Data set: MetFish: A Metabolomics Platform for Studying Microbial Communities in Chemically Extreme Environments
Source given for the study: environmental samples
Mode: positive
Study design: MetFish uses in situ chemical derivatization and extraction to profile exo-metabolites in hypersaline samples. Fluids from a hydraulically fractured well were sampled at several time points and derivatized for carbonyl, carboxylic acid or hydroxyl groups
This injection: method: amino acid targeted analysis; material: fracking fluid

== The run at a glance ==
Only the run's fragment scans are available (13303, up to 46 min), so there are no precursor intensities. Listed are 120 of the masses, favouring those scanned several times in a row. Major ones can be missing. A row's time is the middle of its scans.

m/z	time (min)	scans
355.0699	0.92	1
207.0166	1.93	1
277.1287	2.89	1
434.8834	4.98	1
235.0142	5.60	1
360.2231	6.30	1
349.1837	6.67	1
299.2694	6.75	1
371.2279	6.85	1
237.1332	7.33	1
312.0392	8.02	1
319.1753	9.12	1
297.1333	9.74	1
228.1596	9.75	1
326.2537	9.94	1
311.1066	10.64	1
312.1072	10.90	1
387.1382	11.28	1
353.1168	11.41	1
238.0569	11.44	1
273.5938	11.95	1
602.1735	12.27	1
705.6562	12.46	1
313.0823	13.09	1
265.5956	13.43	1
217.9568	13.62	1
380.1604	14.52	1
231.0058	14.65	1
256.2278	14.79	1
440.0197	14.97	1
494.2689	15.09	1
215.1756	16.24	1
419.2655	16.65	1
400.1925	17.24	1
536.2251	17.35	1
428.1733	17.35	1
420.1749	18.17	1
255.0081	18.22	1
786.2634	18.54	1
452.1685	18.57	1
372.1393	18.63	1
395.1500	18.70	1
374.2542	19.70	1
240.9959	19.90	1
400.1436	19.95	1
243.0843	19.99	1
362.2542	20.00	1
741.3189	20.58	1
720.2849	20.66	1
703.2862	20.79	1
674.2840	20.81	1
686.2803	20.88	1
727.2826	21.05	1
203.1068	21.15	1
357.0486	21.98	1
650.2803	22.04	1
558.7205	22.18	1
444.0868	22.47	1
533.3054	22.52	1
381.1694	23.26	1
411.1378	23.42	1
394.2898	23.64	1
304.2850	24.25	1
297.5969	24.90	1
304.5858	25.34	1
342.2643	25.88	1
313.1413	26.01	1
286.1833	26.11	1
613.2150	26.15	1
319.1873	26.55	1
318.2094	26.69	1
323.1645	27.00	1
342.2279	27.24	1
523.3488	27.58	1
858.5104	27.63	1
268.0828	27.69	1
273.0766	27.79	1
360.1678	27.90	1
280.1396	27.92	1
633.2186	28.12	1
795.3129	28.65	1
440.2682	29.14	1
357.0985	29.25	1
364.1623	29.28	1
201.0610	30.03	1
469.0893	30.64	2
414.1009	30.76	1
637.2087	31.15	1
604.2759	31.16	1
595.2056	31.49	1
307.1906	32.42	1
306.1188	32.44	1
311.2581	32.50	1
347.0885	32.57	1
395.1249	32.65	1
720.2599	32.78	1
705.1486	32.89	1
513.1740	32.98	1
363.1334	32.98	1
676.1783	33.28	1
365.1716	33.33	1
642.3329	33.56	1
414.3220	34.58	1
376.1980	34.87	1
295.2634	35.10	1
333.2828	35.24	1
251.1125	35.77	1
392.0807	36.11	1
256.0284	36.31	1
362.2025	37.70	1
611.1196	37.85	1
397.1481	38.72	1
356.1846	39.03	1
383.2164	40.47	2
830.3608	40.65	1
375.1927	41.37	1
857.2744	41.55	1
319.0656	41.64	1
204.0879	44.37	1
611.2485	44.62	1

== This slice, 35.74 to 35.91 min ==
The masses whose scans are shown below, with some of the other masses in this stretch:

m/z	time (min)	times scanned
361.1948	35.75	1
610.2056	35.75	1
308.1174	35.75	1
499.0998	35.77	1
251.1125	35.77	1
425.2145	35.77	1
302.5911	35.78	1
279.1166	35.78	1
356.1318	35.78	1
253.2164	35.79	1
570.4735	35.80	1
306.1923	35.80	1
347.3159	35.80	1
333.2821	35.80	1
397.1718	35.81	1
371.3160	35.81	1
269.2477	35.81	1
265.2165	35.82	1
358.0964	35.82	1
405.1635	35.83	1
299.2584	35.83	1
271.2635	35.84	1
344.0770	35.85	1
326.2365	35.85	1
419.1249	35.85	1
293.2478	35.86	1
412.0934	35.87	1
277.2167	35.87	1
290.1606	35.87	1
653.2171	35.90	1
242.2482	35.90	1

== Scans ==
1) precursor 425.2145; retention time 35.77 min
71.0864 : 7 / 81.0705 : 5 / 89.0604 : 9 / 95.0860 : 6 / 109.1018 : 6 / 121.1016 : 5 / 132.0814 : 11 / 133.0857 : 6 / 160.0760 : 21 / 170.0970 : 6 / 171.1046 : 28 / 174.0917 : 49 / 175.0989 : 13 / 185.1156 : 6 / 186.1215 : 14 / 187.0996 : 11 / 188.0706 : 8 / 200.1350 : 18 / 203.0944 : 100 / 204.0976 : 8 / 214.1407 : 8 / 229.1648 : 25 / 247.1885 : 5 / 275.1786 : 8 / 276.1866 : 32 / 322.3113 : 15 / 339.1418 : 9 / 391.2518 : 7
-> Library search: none. No formula scored well. By mass alone: 132.0814 C9H10N+, 109.1018 C8H13+, 95.0860 C7H11+, 89.0604 C4H9O2+, 71.0864 C5H11+.

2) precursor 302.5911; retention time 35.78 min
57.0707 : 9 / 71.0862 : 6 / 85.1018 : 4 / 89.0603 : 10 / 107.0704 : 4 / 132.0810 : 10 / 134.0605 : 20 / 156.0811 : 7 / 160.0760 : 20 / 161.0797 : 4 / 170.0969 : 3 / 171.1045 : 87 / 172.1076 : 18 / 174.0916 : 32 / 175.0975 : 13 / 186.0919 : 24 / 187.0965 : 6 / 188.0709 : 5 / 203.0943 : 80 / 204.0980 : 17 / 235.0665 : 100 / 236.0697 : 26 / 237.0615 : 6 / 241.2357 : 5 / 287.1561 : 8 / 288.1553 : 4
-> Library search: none. No formula scored well. By mass alone: 89.0603 C4H9O2+, 71.0862 C5H11+, 57.0707 C4H9+.

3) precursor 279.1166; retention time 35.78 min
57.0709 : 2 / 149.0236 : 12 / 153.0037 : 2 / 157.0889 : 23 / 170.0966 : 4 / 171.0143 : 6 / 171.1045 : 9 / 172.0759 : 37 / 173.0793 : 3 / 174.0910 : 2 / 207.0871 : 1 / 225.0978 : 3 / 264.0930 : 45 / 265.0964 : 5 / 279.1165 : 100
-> C14H19N2O2S+; most likely C14H18N2O2S as [M+H]+. No structure assigned. Class: Naphthalenes.
Ranked candidates for C14H18N2O2S [M+H]+: 5-(dimethylamino)-N,N-dimethylnaphthalene-1-sulfonamide, CN(C)c1cccc2c(S(=O)(=O)N(C)C)cccc12, p=0.21; 5-(dimethylamino)-N-ethylnaphthalene-1-sulfonamide, CCNS(=O)(=O)c1cccc2c(N(C)C)cccc12, p=0.17; not listed, p=0.62
Annotated peaks: 57.0709 C4H9+; 157.0889 C11H11N+•; 172.0759 C11H10NO+; 264.0930 C13H16N2O2S+•; 279.1165 C14H19N2O2S+ (precursor)

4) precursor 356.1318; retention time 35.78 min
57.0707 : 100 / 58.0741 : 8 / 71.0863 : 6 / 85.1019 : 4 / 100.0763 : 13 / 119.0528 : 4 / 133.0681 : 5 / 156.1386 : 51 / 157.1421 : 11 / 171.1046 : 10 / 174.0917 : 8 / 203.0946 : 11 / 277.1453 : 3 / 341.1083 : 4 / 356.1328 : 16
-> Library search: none. Formula candidates: C20H22NO3S+, score 0.89. If right, neutral C20H21NO3S, [M+H]+. Under C20H22NO3S+: assigned product ions: 133.0681 C6H13OS+, 119.0528 C5H11OS+, 100.0763 C5H10NO+, 85.1019 C6H13+, 71.0863 C5H11+, 57.0707 C4H9+.

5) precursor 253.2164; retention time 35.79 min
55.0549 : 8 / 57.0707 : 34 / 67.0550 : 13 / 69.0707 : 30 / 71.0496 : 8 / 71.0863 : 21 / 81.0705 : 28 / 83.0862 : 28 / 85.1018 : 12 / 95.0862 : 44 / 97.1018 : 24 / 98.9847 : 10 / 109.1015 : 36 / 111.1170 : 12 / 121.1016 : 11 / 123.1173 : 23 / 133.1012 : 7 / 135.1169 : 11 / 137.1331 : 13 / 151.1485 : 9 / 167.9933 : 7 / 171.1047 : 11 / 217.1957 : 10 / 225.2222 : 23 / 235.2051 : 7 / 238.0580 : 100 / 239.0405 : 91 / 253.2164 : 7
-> Composition C16H29O2+; not identified further.
Annotated peaks: 55.0549 C4H7+; 57.0707 C4H9+; 67.0550 C5H7+; 69.0707 C5H9+; 71.0496 C4H7O+; 71.0863 C5H11+; 81.0705 C6H9+; 83.0862 C6H11+; 85.1018 C6H13+; 95.0862 C7H11+; 97.1018 C7H13+; 109.1015 C8H13+; 111.1170 C8H15+; 121.1016 C9H13+; 123.1173 C9H15+; 133.1012 C10H13+; 135.1169 C10H15+; 137.1331 C10H17+; 151.1485 C11H19+; 217.1957 C16H25+; 225.2222 C15H29O+; 253.2164 C16H29O2+ (precursor)

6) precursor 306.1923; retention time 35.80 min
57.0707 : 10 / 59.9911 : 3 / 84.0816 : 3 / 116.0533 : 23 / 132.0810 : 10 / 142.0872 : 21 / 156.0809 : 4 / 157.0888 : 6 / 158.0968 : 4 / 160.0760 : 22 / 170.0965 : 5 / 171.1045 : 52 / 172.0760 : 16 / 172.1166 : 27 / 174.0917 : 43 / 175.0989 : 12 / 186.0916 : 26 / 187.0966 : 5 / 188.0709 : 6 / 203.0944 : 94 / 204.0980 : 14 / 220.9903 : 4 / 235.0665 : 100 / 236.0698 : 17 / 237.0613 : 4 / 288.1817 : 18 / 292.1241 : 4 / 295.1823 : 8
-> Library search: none. No formula scored well. Precursor loses H2O to 288.1817. By mass alone: 142.0872 C7H12NO2+, 57.0707 C4H9+.

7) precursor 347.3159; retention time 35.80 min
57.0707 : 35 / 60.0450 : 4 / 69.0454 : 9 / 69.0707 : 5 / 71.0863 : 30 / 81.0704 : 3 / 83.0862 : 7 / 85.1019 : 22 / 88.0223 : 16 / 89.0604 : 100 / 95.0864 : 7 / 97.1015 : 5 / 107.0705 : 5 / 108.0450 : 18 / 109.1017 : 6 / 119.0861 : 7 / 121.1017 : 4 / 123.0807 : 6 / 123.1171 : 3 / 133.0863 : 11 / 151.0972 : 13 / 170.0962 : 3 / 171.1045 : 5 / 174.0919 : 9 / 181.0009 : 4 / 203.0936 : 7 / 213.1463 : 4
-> C20H43O4+; most likely C20H42O4 as [M+H]+. No structure assigned. Class: Organooxygen compounds.
Ranked candidates for C20H42O4 [M+H]+: 2-[2-(2-tetradecoxyethoxy)ethoxy]ethanol, CCCCCCCCCCCCCCOCCOCCOCCO, p=0.52; not listed, p=0.48
Annotated peaks: 57.0707 C4H9+; 69.0707 C5H9+; 71.0863 C5H11+; 83.0862 C6H11+; 85.1019 C6H13+; 95.0864 C7H11+; 97.1015 C7H13+; 107.0705 C4H11O3+; 109.1017 C8H13+; 119.0861 C9H11+; 123.0807 C8H11O+; 151.0972 C6H15O4+

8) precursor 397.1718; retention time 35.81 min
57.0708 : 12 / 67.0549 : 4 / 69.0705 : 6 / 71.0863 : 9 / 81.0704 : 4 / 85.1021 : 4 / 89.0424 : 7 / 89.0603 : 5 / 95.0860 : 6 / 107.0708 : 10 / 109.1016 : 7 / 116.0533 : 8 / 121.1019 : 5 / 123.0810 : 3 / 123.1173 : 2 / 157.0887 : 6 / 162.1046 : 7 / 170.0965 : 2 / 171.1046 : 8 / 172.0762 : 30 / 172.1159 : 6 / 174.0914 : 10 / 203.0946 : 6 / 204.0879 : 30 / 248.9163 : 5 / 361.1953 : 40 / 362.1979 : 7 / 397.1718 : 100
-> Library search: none. No formula scored well. Precursor loses HCl to 361.1953. By mass alone: 123.1173 C9H15+, 123.0810 C8H11O+, 121.1019 C9H13+, 109.1016 C8H13+, 107.0708 C4H11O3+, 95.0860 C7H11+, 89.0603 C4H9O2+, 85.1021 C6H13+, 81.0704 C6H9+, 71.0863 C5H11+, 69.0705 C5H9+, 67.0549 C5H7+, 57.0708 C4H9+.

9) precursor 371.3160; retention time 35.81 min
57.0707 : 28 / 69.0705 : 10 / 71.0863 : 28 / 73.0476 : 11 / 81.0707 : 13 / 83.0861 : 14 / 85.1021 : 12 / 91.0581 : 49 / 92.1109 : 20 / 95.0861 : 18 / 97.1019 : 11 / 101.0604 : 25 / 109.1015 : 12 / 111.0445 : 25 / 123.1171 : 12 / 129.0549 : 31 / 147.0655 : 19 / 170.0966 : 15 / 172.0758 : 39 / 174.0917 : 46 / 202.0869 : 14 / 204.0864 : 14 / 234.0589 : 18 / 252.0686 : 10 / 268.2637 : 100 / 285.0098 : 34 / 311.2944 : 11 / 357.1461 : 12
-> C22H43O4+; most likely C22H42O4 as [M+H]+. No structure assigned. Much of the strong signal is not assigned to this ion.

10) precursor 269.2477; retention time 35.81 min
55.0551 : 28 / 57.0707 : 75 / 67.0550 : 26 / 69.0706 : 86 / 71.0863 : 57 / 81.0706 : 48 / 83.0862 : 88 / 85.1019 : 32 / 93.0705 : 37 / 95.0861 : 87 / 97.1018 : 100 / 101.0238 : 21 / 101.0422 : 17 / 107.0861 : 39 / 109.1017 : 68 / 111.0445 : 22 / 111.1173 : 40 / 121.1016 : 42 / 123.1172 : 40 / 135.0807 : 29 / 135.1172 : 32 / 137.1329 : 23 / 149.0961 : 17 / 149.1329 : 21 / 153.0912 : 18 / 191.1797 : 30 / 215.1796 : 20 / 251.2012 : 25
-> Composition C17H33O2+; not identified further.
Annotated peaks: 55.0551 C4H7+; 57.0707 C4H9+; 67.0550 C5H7+; 69.0706 C5H9+; 71.0863 C5H11+; 81.0706 C6H9+; 83.0862 C6H11+; 85.1019 C6H13+; 93.0705 C7H9+; 95.0861 C7H11+; 97.1018 C7H13+; 107.0861 C8H11+; 109.1017 C8H13+; 111.1173 C8H15+; 121.1016 C9H13+; 123.1172 C9H15+; 135.1172 C10H15+; 137.1329 C10H17+; 191.1797 C14H23+

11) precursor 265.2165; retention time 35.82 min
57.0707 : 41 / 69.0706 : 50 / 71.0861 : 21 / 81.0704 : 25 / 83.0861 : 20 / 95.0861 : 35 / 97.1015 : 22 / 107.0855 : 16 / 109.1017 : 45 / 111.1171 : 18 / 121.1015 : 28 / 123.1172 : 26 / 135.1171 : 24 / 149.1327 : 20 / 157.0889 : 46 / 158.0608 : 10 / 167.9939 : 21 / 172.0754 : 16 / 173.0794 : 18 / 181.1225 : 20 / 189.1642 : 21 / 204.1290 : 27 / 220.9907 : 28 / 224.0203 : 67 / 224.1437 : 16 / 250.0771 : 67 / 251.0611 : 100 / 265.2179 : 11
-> Composition C17H29O2+; not identified further.
Annotated peaks: 57.0707 C4H9+; 69.0706 C5H9+; 71.0861 C5H11+; 81.0704 C6H9+; 83.0861 C6H11+; 95.0861 C7H11+; 97.1015 C7H13+; 107.0855 C8H11+; 109.1017 C8H13+; 111.1171 C8H15+; 121.1015 C9H13+; 123.1172 C9H15+; 135.1171 C10H15+; 149.1327 C11H17+; 181.1225 C11H17O2+; 189.1642 C14H21+; 265.2179 C17H29O2+ (precursor)

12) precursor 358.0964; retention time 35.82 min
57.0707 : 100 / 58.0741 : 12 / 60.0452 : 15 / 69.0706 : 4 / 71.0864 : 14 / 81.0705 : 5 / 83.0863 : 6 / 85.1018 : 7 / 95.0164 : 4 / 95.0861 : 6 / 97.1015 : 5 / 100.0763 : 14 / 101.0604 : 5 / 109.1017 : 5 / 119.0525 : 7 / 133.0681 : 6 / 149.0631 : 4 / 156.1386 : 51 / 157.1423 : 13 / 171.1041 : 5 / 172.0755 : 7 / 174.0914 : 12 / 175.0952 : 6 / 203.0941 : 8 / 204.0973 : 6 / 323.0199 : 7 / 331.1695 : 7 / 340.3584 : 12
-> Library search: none. Formula candidates: C15H20NO7S+, score 0.14. By mass alone: 109.1017 C8H13+, 101.0604 C5H9O2+, 100.0763 C5H10NO+, 95.0861 C7H11+, 85.1018 C6H13+, 83.0863 C6H11+, 71.0864 C5H11+, 60.0452 C2H6NO+, 57.0707 C4H9+.

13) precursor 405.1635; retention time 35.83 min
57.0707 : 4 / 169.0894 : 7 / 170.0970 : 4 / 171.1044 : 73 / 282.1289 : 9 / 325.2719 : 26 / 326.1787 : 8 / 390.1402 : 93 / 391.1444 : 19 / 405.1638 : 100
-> C24H25N2O2S+; most likely C24H24N2O2S as [M+H]+. No structure assigned.
Ranked candidates for C24H24N2O2S [M+H]+: CN(C)c1cccc2c(S(=O)(=O)c3cccc4c(N(C)C)cccc34)cccc12, p=0.46; Cc1ccc(C)n1-c1ccc(S(=O)(=O)c2ccc(-n3c(C)ccc3C)cc2)cc1, p=0.05; CN(C)c1cccc2cc(S(=O)(=O)c3cccc4c(N(C)C)cccc34)ccc12, p=0.03; not listed, p=0.46
Annotated peaks: 57.0707 C4H9+; 282.1289 C21H16N+; 390.1402 C23H22N2O2S+•; 405.1638 C24H25N2O2S+ (precursor)

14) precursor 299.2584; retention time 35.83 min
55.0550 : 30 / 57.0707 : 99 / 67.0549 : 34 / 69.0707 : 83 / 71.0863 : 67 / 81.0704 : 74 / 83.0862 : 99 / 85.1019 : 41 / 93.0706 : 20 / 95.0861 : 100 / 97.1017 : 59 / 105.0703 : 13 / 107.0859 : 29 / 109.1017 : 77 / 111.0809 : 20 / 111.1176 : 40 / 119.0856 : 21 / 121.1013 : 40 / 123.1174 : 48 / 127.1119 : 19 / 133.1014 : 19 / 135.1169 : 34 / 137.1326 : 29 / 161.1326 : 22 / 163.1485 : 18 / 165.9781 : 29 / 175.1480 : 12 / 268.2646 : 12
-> Composition C18H35O3+; not identified further.
Annotated peaks: 55.0550 C4H7+; 57.0707 C4H9+; 67.0549 C5H7+; 69.0707 C5H9+; 71.0863 C5H11+; 81.0704 C6H9+; 83.0862 C6H11+; 85.1019 C6H13+; 93.0706 C7H9+; 95.0861 C7H11+; 97.1017 C7H13+; 105.0703 C8H9+; 107.0859 C8H11+; 109.1017 C8H13+; 111.0809 C7H11O+; 111.1176 C8H15+; 119.0856 C9H11+; 121.1013 C9H13+; 123.1174 C9H15+; 127.1119 C8H15O+; 133.1014 C10H13+; 135.1169 C10H15+; 137.1326 C10H17+; 161.1326 C12H17+; 163.1485 C12H19+

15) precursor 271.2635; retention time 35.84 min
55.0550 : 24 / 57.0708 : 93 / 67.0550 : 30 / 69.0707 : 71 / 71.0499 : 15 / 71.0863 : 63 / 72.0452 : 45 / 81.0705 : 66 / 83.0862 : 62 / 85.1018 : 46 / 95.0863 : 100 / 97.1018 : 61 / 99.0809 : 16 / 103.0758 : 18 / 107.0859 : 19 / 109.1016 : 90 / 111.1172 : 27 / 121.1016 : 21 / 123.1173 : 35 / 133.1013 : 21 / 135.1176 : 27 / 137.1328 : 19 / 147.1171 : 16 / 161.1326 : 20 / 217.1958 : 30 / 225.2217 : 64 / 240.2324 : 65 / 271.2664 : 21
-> C17H35O2+; most likely C17H34O2 as [M+H]+. No structure assigned. Class: Fatty Acyls.
Annotated peaks: 55.0550 C4H7+; 57.0708 C4H9+; 67.0550 C5H7+; 69.0707 C5H9+; 71.0499 C4H7O+; 71.0863 C5H11+; 81.0705 C6H9+; 83.0862 C6H11+; 85.1018 C6H13+; 95.0863 C7H11+; 97.1018 C7H13+; 99.0809 C6H11O+; 103.0758 C5H11O2+; 107.0859 C8H11+; 109.1016 C8H13+; 111.1172 C8H15+; 121.1016 C9H13+; 123.1173 C9H15+; 135.1176 C10H15+; 137.1328 C10H17+; 225.2217 C15H29O+; 271.2664 C17H35O2+ (precursor)

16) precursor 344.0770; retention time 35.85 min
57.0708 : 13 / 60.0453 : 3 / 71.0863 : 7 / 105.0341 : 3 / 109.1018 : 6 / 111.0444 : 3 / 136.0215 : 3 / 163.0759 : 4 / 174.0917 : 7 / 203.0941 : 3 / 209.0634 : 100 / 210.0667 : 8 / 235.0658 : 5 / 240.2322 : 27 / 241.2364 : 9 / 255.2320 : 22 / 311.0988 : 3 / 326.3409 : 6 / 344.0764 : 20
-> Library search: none. No formula scored well. By mass alone: 109.1018 C8H13+, 71.0863 C5H11+, 57.0708 C4H9+.

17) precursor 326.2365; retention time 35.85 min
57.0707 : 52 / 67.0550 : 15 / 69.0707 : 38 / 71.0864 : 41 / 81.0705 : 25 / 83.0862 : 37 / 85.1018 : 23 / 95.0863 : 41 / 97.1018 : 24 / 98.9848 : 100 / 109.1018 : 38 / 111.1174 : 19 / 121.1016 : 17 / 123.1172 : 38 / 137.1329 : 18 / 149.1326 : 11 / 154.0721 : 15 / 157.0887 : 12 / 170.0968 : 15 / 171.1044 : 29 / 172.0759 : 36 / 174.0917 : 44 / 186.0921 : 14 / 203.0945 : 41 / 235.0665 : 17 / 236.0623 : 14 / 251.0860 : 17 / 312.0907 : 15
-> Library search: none. No formula scored well. By mass alone: 149.1326 C11H17+, 137.1329 C10H17+, 123.1172 C9H15+, 121.1016 C9H13+, 111.1174 C8H15+, 109.1018 C8H13+, 97.1018 C7H13+, 95.0863 C7H11+, 85.1018 C6H13+, 83.0862 C6H11+, 81.0705 C6H9+, 71.0864 C5H11+, 69.0707 C5H9+, 67.0550 C5H7+, 57.0707 C4H9+.

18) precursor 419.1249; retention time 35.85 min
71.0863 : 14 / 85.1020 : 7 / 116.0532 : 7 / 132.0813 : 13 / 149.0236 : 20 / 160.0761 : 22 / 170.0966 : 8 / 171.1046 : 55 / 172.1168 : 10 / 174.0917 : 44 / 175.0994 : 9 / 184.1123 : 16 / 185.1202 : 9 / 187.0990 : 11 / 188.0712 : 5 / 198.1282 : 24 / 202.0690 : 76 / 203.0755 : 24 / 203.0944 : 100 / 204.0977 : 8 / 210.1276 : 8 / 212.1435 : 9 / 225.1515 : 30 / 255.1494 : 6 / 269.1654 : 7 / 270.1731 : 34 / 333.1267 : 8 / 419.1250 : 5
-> Tentative composition C24H23N2OS2+. This ion alone may not settle the call.
Annotated peaks: 71.0863 C5H11+; 85.1020 C6H13+; 116.0532 C5H10NS+; 132.0813 C9H10N+; 160.0761 C10H10NO+; 184.1123 C13H14N+; 198.1282 C14H16N+; 202.0690 C12H12NS+; 212.1435 C15H18N+; 225.1515 C16H19N+•; 419.1250 C24H23N2OS2+ (precursor)

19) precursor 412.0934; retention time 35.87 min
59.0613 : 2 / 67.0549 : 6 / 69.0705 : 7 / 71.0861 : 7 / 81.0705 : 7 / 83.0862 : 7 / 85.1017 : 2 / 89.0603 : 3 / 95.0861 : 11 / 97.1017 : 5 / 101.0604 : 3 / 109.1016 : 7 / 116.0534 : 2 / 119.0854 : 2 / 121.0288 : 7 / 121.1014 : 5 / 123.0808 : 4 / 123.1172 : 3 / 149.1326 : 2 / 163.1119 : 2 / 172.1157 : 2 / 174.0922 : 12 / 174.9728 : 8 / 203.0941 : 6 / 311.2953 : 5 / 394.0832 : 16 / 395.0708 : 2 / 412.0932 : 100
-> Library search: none. Formula candidates: C23H14N3O5+, score 0.89; C15H18N5O7S+, score 0.10. If right, neutral C23H13N3O5, [M+H]+. Under C23H14N3O5+: peaks explained: 394.0832 C23H12N3O4+, 121.0288 C7H5O2+. Precursor loses H2O to 394.0832.

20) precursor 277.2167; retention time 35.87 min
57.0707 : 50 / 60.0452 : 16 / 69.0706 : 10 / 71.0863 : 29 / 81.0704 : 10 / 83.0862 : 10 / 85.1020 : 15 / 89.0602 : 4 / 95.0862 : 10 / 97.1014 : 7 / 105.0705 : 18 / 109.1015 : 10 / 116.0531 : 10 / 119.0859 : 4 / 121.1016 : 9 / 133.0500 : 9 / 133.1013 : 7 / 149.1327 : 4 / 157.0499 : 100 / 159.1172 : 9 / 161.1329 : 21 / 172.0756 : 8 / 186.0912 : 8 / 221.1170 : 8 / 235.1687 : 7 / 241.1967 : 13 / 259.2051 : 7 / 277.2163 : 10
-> Composition C18H29O2+; not identified further.
Annotated peaks: 57.0707 C4H9+; 69.0706 C5H9+; 71.0863 C5H11+; 81.0704 C6H9+; 83.0862 C6H11+; 85.1020 C6H13+; 95.0862 C7H11+; 97.1014 C7H13+; 105.0705 C8H9+; 109.1015 C8H13+; 119.0859 C9H11+; 121.1016 C9H13+; 133.1013 C10H13+; 149.1327 C11H17+; 159.1172 C12H15+; 161.1329 C12H17+; 241.1967 C18H25+; 277.2163 C18H29O2+ (precursor)

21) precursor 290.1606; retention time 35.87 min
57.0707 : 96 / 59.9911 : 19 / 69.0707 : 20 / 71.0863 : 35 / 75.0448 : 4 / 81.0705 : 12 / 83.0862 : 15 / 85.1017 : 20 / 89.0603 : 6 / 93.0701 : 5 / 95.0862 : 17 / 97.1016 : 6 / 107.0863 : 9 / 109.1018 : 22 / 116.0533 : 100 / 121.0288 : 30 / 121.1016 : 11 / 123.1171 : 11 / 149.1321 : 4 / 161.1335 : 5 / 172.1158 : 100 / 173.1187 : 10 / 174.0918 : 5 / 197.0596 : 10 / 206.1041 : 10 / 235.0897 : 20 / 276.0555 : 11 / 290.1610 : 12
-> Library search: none. Formula candidates: C14H28NOS2+, score 0.15. By mass alone: 123.1171 C9H15+, 121.1016 C9H13+, 109.1018 C8H13+, 107.0863 C8H11+, 97.1016 C7H13+, 95.0862 C7H11+, 89.0603 C4H9O2+, 85.1017 C6H13+, 83.0862 C6H11+, 81.0705 C6H9+, 71.0863 C5H11+, 69.0707 C5H9+, 57.0707 C4H9+.

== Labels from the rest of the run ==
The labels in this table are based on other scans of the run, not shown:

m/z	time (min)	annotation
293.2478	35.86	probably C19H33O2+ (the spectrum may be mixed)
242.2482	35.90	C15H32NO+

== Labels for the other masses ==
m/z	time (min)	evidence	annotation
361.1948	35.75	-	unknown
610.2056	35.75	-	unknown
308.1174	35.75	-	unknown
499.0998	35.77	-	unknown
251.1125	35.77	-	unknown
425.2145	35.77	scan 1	unknown
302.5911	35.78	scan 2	unknown
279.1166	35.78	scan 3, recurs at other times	probably C14H18N2O2S [M+H]+ (perhaps background, or a peak's tail)
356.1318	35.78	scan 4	unknown
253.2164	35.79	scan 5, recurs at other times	C16H29O2+ (perhaps background, or a peak's tail)
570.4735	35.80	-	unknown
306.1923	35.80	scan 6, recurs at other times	unknown (perhaps background, or a peak's tail)
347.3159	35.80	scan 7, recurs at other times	probably C20H42O4 [M+H]+ (perhaps background, or a peak's tail)
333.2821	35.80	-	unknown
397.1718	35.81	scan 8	unknown
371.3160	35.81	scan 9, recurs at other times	probably C22H42O4 [M+H]+ (the spectrum may be mixed) (perhaps background, or a peak's tail)
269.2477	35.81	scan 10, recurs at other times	C17H33O2+ (perhaps background, or a peak's tail)
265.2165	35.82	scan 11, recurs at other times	C17H29O2+ (perhaps background, or a peak's tail)
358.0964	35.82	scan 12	unknown
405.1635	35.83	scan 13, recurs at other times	probably C24H24N2O2S [M+H]+ (perhaps background, or a peak's tail)
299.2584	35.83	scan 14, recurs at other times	C18H35O3+ (perhaps background, or a peak's tail)
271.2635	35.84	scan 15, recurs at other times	probably C17H34O2 [M+H]+ (perhaps background, or a peak's tail)
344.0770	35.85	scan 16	unknown
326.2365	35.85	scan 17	unknown
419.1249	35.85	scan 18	tentatively C24H23N2OS2+
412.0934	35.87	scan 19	unknown
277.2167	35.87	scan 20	C18H29O2+
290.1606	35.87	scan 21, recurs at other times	unknown (perhaps background, or a peak's tail)
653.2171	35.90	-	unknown